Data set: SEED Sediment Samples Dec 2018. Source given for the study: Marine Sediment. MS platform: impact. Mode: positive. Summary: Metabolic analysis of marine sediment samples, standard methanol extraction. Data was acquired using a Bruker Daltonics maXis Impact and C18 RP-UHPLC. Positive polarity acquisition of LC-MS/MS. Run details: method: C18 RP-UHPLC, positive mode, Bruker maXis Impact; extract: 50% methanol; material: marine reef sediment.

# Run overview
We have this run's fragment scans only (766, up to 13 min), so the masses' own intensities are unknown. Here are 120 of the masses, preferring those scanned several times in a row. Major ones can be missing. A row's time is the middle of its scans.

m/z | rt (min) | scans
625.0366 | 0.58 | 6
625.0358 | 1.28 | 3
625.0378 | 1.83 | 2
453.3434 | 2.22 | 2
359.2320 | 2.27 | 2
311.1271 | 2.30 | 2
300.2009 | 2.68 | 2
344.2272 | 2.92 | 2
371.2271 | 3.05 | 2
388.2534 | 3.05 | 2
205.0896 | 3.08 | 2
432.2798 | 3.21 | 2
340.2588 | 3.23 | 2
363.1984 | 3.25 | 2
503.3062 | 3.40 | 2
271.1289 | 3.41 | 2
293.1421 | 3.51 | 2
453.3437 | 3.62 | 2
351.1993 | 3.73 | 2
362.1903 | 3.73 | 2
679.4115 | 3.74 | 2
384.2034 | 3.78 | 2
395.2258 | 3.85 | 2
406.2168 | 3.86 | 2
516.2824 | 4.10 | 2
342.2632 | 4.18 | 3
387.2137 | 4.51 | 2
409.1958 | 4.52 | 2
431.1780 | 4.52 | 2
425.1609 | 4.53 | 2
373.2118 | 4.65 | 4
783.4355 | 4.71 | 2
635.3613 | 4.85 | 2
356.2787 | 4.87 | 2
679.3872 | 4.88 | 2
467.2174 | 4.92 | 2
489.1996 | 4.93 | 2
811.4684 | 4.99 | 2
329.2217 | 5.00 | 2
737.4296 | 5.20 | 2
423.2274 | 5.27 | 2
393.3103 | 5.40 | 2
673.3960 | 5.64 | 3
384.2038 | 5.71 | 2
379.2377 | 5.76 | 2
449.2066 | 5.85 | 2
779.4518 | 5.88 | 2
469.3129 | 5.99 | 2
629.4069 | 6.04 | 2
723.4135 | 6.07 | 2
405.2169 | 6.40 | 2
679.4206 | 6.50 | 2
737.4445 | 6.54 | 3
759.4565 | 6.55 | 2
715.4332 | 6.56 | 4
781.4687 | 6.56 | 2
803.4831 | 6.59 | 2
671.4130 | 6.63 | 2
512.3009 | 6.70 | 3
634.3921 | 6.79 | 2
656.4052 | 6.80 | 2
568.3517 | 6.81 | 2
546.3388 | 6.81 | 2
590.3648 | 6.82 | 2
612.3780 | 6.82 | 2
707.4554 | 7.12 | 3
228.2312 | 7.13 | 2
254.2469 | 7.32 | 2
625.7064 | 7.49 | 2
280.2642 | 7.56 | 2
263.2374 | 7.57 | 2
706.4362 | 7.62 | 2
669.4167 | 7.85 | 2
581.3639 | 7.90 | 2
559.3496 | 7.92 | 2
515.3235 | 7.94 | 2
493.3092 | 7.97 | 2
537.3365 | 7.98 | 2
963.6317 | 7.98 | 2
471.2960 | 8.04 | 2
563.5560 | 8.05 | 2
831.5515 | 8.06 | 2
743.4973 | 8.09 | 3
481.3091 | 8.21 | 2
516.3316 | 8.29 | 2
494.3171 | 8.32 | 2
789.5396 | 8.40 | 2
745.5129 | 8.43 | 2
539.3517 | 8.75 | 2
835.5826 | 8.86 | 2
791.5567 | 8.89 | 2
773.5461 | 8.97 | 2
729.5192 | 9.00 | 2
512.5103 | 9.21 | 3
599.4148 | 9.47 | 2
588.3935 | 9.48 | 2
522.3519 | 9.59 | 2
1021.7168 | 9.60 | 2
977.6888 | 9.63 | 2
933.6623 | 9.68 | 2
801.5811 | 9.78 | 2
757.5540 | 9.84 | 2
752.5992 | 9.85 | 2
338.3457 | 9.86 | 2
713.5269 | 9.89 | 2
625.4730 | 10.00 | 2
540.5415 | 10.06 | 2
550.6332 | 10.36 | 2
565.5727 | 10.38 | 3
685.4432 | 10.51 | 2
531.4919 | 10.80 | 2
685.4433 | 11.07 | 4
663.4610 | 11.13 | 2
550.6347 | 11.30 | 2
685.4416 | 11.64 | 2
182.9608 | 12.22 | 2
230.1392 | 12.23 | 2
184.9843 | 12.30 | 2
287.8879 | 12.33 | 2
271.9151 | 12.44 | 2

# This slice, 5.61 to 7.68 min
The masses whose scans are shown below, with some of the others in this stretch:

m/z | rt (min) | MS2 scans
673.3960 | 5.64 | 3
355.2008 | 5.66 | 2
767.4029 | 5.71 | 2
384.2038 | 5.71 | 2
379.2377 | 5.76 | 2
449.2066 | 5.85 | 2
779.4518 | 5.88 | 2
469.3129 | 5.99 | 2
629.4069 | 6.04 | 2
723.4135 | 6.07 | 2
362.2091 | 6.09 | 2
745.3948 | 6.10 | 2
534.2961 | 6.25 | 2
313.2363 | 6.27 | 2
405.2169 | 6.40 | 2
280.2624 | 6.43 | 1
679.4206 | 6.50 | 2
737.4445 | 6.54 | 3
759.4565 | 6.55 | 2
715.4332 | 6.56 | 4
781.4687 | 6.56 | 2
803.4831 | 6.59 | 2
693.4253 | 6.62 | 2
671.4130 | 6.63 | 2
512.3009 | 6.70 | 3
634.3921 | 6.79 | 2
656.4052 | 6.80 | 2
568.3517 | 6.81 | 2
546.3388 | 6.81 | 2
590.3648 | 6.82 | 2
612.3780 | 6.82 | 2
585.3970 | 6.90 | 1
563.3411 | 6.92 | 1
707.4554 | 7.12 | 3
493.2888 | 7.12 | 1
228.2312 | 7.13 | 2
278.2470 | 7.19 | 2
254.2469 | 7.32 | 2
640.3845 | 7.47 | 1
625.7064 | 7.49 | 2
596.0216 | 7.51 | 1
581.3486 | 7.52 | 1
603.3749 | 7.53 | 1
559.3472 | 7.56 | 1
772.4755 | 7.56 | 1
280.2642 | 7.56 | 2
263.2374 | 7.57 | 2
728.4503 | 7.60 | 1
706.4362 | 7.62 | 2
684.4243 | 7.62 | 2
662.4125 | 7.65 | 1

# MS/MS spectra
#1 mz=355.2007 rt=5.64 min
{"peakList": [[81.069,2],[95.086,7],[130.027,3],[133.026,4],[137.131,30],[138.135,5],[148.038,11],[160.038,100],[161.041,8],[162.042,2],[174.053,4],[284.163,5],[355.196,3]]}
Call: Ion formula probably C21H27N2O3+. Confidence 0.85. Likely class: Isoindoles and derivatives.
Peak formulas, by exact mass:
355.196 = precursor
284.163 = C18H22NO2+ (loss of C3H5NO)
160.038 = C9H6NO2+
148.038 = C8H6NO2+
137.131 = C10H17+
95.086 = C7H11+

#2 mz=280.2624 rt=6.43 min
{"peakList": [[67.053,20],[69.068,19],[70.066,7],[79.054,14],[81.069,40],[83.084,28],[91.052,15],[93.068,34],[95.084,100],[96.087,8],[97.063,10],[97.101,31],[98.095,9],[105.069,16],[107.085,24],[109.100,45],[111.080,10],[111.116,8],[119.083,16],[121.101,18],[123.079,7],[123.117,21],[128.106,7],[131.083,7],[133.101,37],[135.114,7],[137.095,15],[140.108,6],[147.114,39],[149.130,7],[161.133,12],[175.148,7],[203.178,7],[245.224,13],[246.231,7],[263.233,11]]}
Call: The ion is C18H34NO+. Confidence 1.00. Likely class: Fatty Acyls.
Peak formulas, by exact mass:
245.224 = C18H29+ (loss of H2O + NH3)
203.178 = C15H23+
137.095 = C9H13O+
133.101 = C10H13+
128.106 = C7H14NO+
123.117 = C9H15+
123.079 = C8H11O+
121.101 = C9H13+
111.116 = C8H15+
111.080 = C7H11O+
109.100 = C8H13+
107.085 = C8H11+
105.069 = C8H9+
98.095 = C6H12N+
97.101 = C7H13+
95.084 = C7H11+
81.069 = C6H9+
79.054 = C6H7+
67.053 = C5H7+

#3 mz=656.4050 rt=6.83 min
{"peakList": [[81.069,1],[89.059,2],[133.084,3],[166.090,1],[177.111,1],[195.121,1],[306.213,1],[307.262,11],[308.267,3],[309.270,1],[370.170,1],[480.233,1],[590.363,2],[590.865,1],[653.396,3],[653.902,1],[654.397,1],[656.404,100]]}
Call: By mass alone: 89.059 C4H9O2+, 81.069 C6H9+. No formula scored well. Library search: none.

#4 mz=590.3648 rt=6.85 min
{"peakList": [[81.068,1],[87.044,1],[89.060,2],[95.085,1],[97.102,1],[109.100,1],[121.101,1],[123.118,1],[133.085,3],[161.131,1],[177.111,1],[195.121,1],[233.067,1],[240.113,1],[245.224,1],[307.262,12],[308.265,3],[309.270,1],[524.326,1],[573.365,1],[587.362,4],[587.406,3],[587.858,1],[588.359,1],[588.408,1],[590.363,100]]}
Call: By mass alone: 95.085 C7H11+, 89.060 C4H9O2+. Possible markers: 89.060 (polyethylene glycol unit). No formula scored well. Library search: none.

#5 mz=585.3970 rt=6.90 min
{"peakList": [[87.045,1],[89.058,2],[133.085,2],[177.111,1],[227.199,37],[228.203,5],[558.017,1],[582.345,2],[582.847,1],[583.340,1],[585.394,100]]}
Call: Ion formula probably C30H58NaO9+. This spectrum alone may not be enough to confirm it. Confidence 0.70.
Chance of each structure for C30H58O9 [M+Na]+:
CCCCCCCCCCCCCCCCCC(=O)OCCOCCOCCOCCOCCOCC(=O)O 0.41
not listed 0.59
Peak formulas, by exact mass:
585.394 = precursor
227.199 = C14H27O2+
133.085 = C6H13O3+
89.058 = C4H9O2+

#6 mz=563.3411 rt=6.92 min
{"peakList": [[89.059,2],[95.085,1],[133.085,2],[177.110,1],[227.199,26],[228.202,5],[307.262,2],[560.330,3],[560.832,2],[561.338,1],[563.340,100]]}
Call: By mass alone: 133.085 C6H13O3+, 89.059 C4H9O2+. No formula scored well. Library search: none.

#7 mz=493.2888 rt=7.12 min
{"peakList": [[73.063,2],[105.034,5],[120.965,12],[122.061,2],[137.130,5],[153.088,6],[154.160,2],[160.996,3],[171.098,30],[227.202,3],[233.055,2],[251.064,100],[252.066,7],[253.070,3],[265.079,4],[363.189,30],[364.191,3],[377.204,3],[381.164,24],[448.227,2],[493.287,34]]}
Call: C22H47NaO8P+; most likely C22H47O8P as [M+Na]+. No structure assigned. Confidence 0.81.
Peak formulas, by exact mass:
493.287 = precursor
363.189 = C15H33NaO6P+
265.079 = C8H19NaO6P+
251.064 = C7H17NaO6P+
171.098 = C7H16NaO3+
153.088 = C7H14NaO2+
105.034 = C7H5O+

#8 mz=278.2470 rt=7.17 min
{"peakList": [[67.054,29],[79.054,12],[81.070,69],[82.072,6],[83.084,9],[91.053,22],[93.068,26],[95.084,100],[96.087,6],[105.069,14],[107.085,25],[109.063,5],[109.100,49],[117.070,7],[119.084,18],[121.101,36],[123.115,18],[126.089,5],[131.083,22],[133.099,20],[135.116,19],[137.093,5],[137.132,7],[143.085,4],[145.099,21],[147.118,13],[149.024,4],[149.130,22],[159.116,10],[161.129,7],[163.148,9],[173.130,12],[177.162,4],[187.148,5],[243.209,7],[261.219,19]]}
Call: The ion is C18H32NO+. Confidence 0.98.
Peak formulas, by exact mass:
261.219 = C18H29O+ (loss of NH3)
243.209 = C18H27+ (loss of H2O + NH3)
137.132 = C10H17+
135.116 = C10H15+
121.101 = C9H13+
119.084 = C9H11+
117.070 = C9H9+
109.100 = C8H13+
109.063 = C7H9O+
107.085 = C8H11+
105.069 = C8H9+
95.084 = C7H11+
93.068 = C7H9+
91.053 = C7H7+
83.084 = C6H11+
81.070 = C6H9+
79.054 = C6H7+
67.054 = C5H7+

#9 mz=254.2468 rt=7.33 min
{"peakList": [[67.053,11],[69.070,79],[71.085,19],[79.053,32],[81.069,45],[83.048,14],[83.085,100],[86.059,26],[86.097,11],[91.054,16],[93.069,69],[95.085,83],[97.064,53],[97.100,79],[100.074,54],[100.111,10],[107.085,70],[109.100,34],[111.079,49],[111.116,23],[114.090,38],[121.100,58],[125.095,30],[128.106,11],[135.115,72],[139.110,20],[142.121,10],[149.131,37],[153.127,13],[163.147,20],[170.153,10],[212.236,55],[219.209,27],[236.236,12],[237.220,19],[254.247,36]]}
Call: C16H32NO+; most likely C16H31NO as [M+H]+. No structure assigned. Confidence 0.73. Likely class: Fatty Acyls.
Peak formulas, by exact mass:
254.247 = precursor
237.220 = C16H29O+ (loss of NH3)
236.236 = C16H30N+ (loss of H2O)
219.209 = C16H27+ (loss of H2O + NH3)
212.236 = C14H30N+ (loss of C2H2O)
170.153 = C10H20NO+ (loss of C6H12)
153.127 = C10H17O+
139.110 = C9H15O+
135.115 = C10H15+
128.106 = C7H14NO+
125.095 = C8H13O+
121.100 = C9H13+
114.090 = C6H12NO+
111.116 = C8H15+
111.079 = C7H11O+
109.100 = C8H13+
107.085 = C8H11+
100.111 = C6H14N+
100.074 = C5H10NO+
97.100 = C7H13+
97.064 = C6H9O+
95.085 = C7H11+
93.069 = C7H9+
91.054 = C7H7+
86.097 = C5H12N+
86.059 = C4H8NO+
83.085 = C6H11+
83.048 = C5H7O+
81.069 = C6H9+
79.053 = C6H7+
71.085 = C5H11+
69.070 = C5H9+
67.053 = C5H7+

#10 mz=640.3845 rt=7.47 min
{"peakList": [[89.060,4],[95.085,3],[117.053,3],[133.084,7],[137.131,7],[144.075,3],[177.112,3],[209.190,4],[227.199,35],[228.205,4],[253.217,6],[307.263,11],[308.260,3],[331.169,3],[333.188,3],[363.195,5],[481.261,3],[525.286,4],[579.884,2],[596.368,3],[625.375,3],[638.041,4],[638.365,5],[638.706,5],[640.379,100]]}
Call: By mass alone: 137.131 C10H17+, 95.085 C7H11+, 89.060 C4H9O2+. No formula scored well. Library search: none.

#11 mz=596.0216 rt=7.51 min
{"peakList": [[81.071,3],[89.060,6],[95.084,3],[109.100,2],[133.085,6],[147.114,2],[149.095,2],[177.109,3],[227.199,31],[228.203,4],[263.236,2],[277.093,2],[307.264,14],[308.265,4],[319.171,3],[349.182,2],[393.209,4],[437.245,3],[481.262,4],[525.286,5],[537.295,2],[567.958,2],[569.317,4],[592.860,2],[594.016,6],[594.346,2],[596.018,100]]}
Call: By mass alone: 149.095 C10H13O+, 133.085 C6H13O3+, 109.100 C8H13+, 89.060 C4H9O2+. Possible markers: 133.085 (polyethylene glycol unit), 89.060 (polyethylene glycol unit). No formula scored well. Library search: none.

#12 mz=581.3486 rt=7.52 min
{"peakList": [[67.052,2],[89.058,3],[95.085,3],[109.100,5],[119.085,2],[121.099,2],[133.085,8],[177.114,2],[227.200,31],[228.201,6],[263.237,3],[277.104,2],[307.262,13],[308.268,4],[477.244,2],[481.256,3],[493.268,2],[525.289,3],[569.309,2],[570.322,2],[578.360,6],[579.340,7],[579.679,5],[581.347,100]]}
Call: By mass alone: 133.085 C6H13O3+, 119.085 C9H11+, 109.100 C8H13+, 95.085 C7H11+. Possible markers: 133.085 (polyethylene glycol unit). No formula scored well. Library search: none.

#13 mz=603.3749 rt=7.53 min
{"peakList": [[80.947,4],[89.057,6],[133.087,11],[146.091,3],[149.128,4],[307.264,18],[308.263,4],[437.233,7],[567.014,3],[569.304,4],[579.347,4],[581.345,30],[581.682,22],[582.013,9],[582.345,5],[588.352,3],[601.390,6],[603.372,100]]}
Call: By mass alone: 149.128 C6H17N2O2+, 146.091 C5H12N3O2+. No formula scored well. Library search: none.

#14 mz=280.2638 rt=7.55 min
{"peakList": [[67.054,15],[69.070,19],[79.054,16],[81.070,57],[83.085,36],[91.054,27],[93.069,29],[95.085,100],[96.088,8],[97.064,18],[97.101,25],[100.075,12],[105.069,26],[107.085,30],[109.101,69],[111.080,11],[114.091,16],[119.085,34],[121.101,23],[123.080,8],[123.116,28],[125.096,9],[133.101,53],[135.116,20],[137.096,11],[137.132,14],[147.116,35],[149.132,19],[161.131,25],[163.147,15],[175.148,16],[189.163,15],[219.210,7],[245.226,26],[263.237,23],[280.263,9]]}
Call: Tentatively the lipid FA 18:2 amide (C18H33NO, [M+H]+). Confidence 0.56.
Peak formulas, by exact mass:
280.263 = precursor
219.210 = C16H27+ (loss of C2H7NO)
163.147 = C12H19+
149.132 = C11H17+
147.116 = C11H15+
137.132 = C10H17+
137.096 = C9H13O+
135.116 = C10H15+
133.101 = C10H13+
125.096 = C8H13O+
123.116 = C9H15+
123.080 = C8H11O+
121.101 = C9H13+
119.085 = C9H11+
114.091 = C6H12NO+
111.080 = C7H11O+
109.101 = C8H13+
107.085 = C8H11+
105.069 = C8H9+
100.075 = C5H10NO+
97.101 = C7H13+
97.064 = C6H9O+
95.085 = C7H11+
93.069 = C7H9+
91.054 = C7H7+
83.085 = C6H11+
81.070 = C6H9+
79.054 = C6H7+
69.070 = C5H9+
67.054 = C5H7+

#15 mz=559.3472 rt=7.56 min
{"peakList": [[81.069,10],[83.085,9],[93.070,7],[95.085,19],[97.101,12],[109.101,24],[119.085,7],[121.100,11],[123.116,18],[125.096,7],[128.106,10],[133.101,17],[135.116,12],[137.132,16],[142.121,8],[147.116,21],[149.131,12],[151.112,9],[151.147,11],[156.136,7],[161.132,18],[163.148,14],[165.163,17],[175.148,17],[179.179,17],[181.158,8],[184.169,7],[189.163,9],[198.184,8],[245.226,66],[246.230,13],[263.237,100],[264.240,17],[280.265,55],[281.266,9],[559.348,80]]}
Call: By mass alone: 165.163 C12H21+, 161.132 C12H17+, 151.147 C11H19+, 149.131 C11H17+, 147.116 C11H15+, 135.116 C10H15+, 133.101 C10H13+, 128.106 C7H14NO+, 125.096 C8H13O+, 123.116 C9H15+, 119.085 C9H11+, 109.101 C8H13+, 97.101 C7H13+, 95.085 C7H11+, 93.070 C7H9+, 83.085 C6H11+, 81.069 C6H9+. No formula scored well. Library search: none.

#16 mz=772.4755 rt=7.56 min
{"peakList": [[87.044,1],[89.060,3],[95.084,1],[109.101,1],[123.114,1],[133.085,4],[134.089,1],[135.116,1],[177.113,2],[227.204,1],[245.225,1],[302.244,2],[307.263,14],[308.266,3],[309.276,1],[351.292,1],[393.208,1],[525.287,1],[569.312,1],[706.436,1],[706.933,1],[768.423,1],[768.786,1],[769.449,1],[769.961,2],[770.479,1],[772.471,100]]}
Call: By mass alone: 133.085 C6H13O3+, 109.101 C8H13+, 87.044 C4H7O2+. Possible markers: 133.085 (polyethylene glycol unit). No formula scored well. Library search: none.

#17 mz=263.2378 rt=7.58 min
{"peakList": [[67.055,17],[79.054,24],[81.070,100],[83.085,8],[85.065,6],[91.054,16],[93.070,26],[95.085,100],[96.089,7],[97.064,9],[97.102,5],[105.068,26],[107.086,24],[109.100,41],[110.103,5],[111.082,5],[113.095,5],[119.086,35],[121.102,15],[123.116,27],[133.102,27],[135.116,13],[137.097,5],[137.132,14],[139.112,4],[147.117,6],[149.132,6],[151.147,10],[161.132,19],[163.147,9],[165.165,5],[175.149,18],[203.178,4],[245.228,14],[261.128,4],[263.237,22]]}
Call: Comes out with scan 14, and together they fit one molecule, C18H33NO, as [M+H]+ there and [M+H-NH3]+ here. That would make the ion C18H31O+.
Peak formulas, by exact mass:
263.237 = precursor
203.178 = C15H23+ (loss of C3H8O)
163.147 = C12H19+
161.132 = C12H17+
151.147 = C11H19+
149.132 = C11H17+
147.117 = C11H15+
139.112 = C9H15O+
137.132 = C10H17+
135.116 = C10H15+
123.116 = C9H15+
119.086 = C9H11+
113.095 = C7H13O+
109.100 = C8H13+
107.086 = C8H11+
97.102 = C7H13+
97.064 = C6H9O+
95.085 = C7H11+
91.054 = C7H7+
85.065 = C5H9O+
83.085 = C6H11+
81.070 = C6H9+
79.054 = C6H7+
67.055 = C5H7+

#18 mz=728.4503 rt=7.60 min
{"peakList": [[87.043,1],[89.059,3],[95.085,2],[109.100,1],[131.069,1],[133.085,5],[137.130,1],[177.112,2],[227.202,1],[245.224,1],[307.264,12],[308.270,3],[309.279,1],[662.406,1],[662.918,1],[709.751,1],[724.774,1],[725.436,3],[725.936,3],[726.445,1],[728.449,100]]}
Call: By mass alone: 133.085 C6H13O3+, 95.085 C7H11+, 89.059 C4H9O2+. Possible markers: 133.085 (polyethylene glycol unit), 89.059 (polyethylene glycol unit). No formula scored well. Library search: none.

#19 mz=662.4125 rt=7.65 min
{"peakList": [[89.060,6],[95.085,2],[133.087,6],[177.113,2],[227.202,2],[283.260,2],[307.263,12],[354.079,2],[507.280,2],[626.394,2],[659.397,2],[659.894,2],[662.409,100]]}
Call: By mass alone: 95.085 C7H11+, 89.060 C4H9O2+. Possible markers: 89.060 (polyethylene glycol unit). No formula scored well. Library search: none.

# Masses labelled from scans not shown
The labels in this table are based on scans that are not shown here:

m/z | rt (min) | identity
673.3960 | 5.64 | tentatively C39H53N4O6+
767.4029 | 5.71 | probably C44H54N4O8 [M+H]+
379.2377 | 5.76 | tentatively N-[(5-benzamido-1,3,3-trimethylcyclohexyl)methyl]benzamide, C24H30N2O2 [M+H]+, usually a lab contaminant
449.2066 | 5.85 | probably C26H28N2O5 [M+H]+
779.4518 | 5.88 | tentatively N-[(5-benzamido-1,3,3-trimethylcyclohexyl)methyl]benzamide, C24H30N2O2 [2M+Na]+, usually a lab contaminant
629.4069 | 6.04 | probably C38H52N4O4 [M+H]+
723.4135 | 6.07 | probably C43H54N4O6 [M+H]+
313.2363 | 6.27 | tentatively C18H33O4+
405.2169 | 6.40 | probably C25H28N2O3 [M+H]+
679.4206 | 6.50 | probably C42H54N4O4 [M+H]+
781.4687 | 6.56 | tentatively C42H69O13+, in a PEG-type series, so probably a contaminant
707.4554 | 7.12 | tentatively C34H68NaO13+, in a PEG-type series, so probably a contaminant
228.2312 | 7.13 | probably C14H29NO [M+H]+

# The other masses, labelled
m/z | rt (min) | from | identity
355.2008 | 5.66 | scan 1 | tentatively C21H27N2O3+
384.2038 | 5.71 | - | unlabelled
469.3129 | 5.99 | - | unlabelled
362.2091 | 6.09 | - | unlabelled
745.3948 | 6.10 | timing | probably [M+Na]+ of the molecule that gives 723.4135 (C43H54N4O6)
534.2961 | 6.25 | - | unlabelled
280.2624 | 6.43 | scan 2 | C18H34NO+
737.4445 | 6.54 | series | likely an ethoxylated polymer, one of a series 44.026 Da apart in neutral mass
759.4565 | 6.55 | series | likely an ethoxylated polymer, one of a series 44.026 Da apart in neutral mass
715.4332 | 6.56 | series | likely an ethoxylated polymer, one of a series 44.026 Da apart in neutral mass
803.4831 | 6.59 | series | likely an ethoxylated polymer, one of a series 44.026 Da apart in neutral mass
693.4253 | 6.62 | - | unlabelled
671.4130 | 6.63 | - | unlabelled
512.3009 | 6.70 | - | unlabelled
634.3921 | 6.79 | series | likely an ethoxylated polymer, one of a series 44.026 Da apart in neutral mass
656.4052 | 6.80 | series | likely an ethoxylated polymer, one of a series 44.026 Da apart in neutral mass
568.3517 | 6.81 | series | likely an ethoxylated polymer, one of a series 44.026 Da apart in neutral mass
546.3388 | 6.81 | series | likely an ethoxylated polymer, one of a series 44.026 Da apart in neutral mass
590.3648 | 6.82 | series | likely an ethoxylated polymer, one of a series 44.026 Da apart in neutral mass
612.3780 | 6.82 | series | likely an ethoxylated polymer, one of a series 44.026 Da apart in neutral mass
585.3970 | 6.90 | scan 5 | tentatively C30H58NaO9+
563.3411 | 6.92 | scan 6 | unlabelled
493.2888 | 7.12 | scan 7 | probably C22H47O8P [M+Na]+
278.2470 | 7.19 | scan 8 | C18H32NO+
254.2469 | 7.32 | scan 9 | probably C16H31NO [M+H]+
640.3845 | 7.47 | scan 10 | unlabelled
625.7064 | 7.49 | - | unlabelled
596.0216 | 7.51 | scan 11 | unlabelled
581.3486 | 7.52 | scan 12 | unlabelled
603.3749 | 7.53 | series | likely an ethoxylated polymer, one of a series 44.026 Da apart in neutral mass
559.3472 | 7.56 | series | likely an ethoxylated polymer, one of a series 44.026 Da apart in neutral mass
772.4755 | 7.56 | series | likely an ethoxylated polymer, one of a series 44.026 Da apart in neutral mass
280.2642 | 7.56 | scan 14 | tentatively FA 18:2 amide, C18H33NO [M+H]+
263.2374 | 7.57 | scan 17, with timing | probably [M+H-NH3]+ of the molecule that gives 280.2642 (tentatively FA 18:2 amide)
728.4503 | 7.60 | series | likely an ethoxylated polymer, one of a series 44.026 Da apart in neutral mass
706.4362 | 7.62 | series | likely an ethoxylated polymer, one of a series 44.026 Da apart in neutral mass
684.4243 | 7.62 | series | likely an ethoxylated polymer, one of a series 44.026 Da apart in neutral mass
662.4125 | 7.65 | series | likely an ethoxylated polymer, one of a series 44.026 Da apart in neutral mass

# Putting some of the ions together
- At 6.07 min, 2 masses probably come from one molecule, C43H54N4O6: 723.4135 [M+H]+ and 745.3948 [M+Na]+.
- At 7.56 min, 2 masses probably come from one molecule, tentatively FA 18:2 amide (C18H33NO): 280.2642 [M+H]+ and 263.2374 [M+H-NH3]+.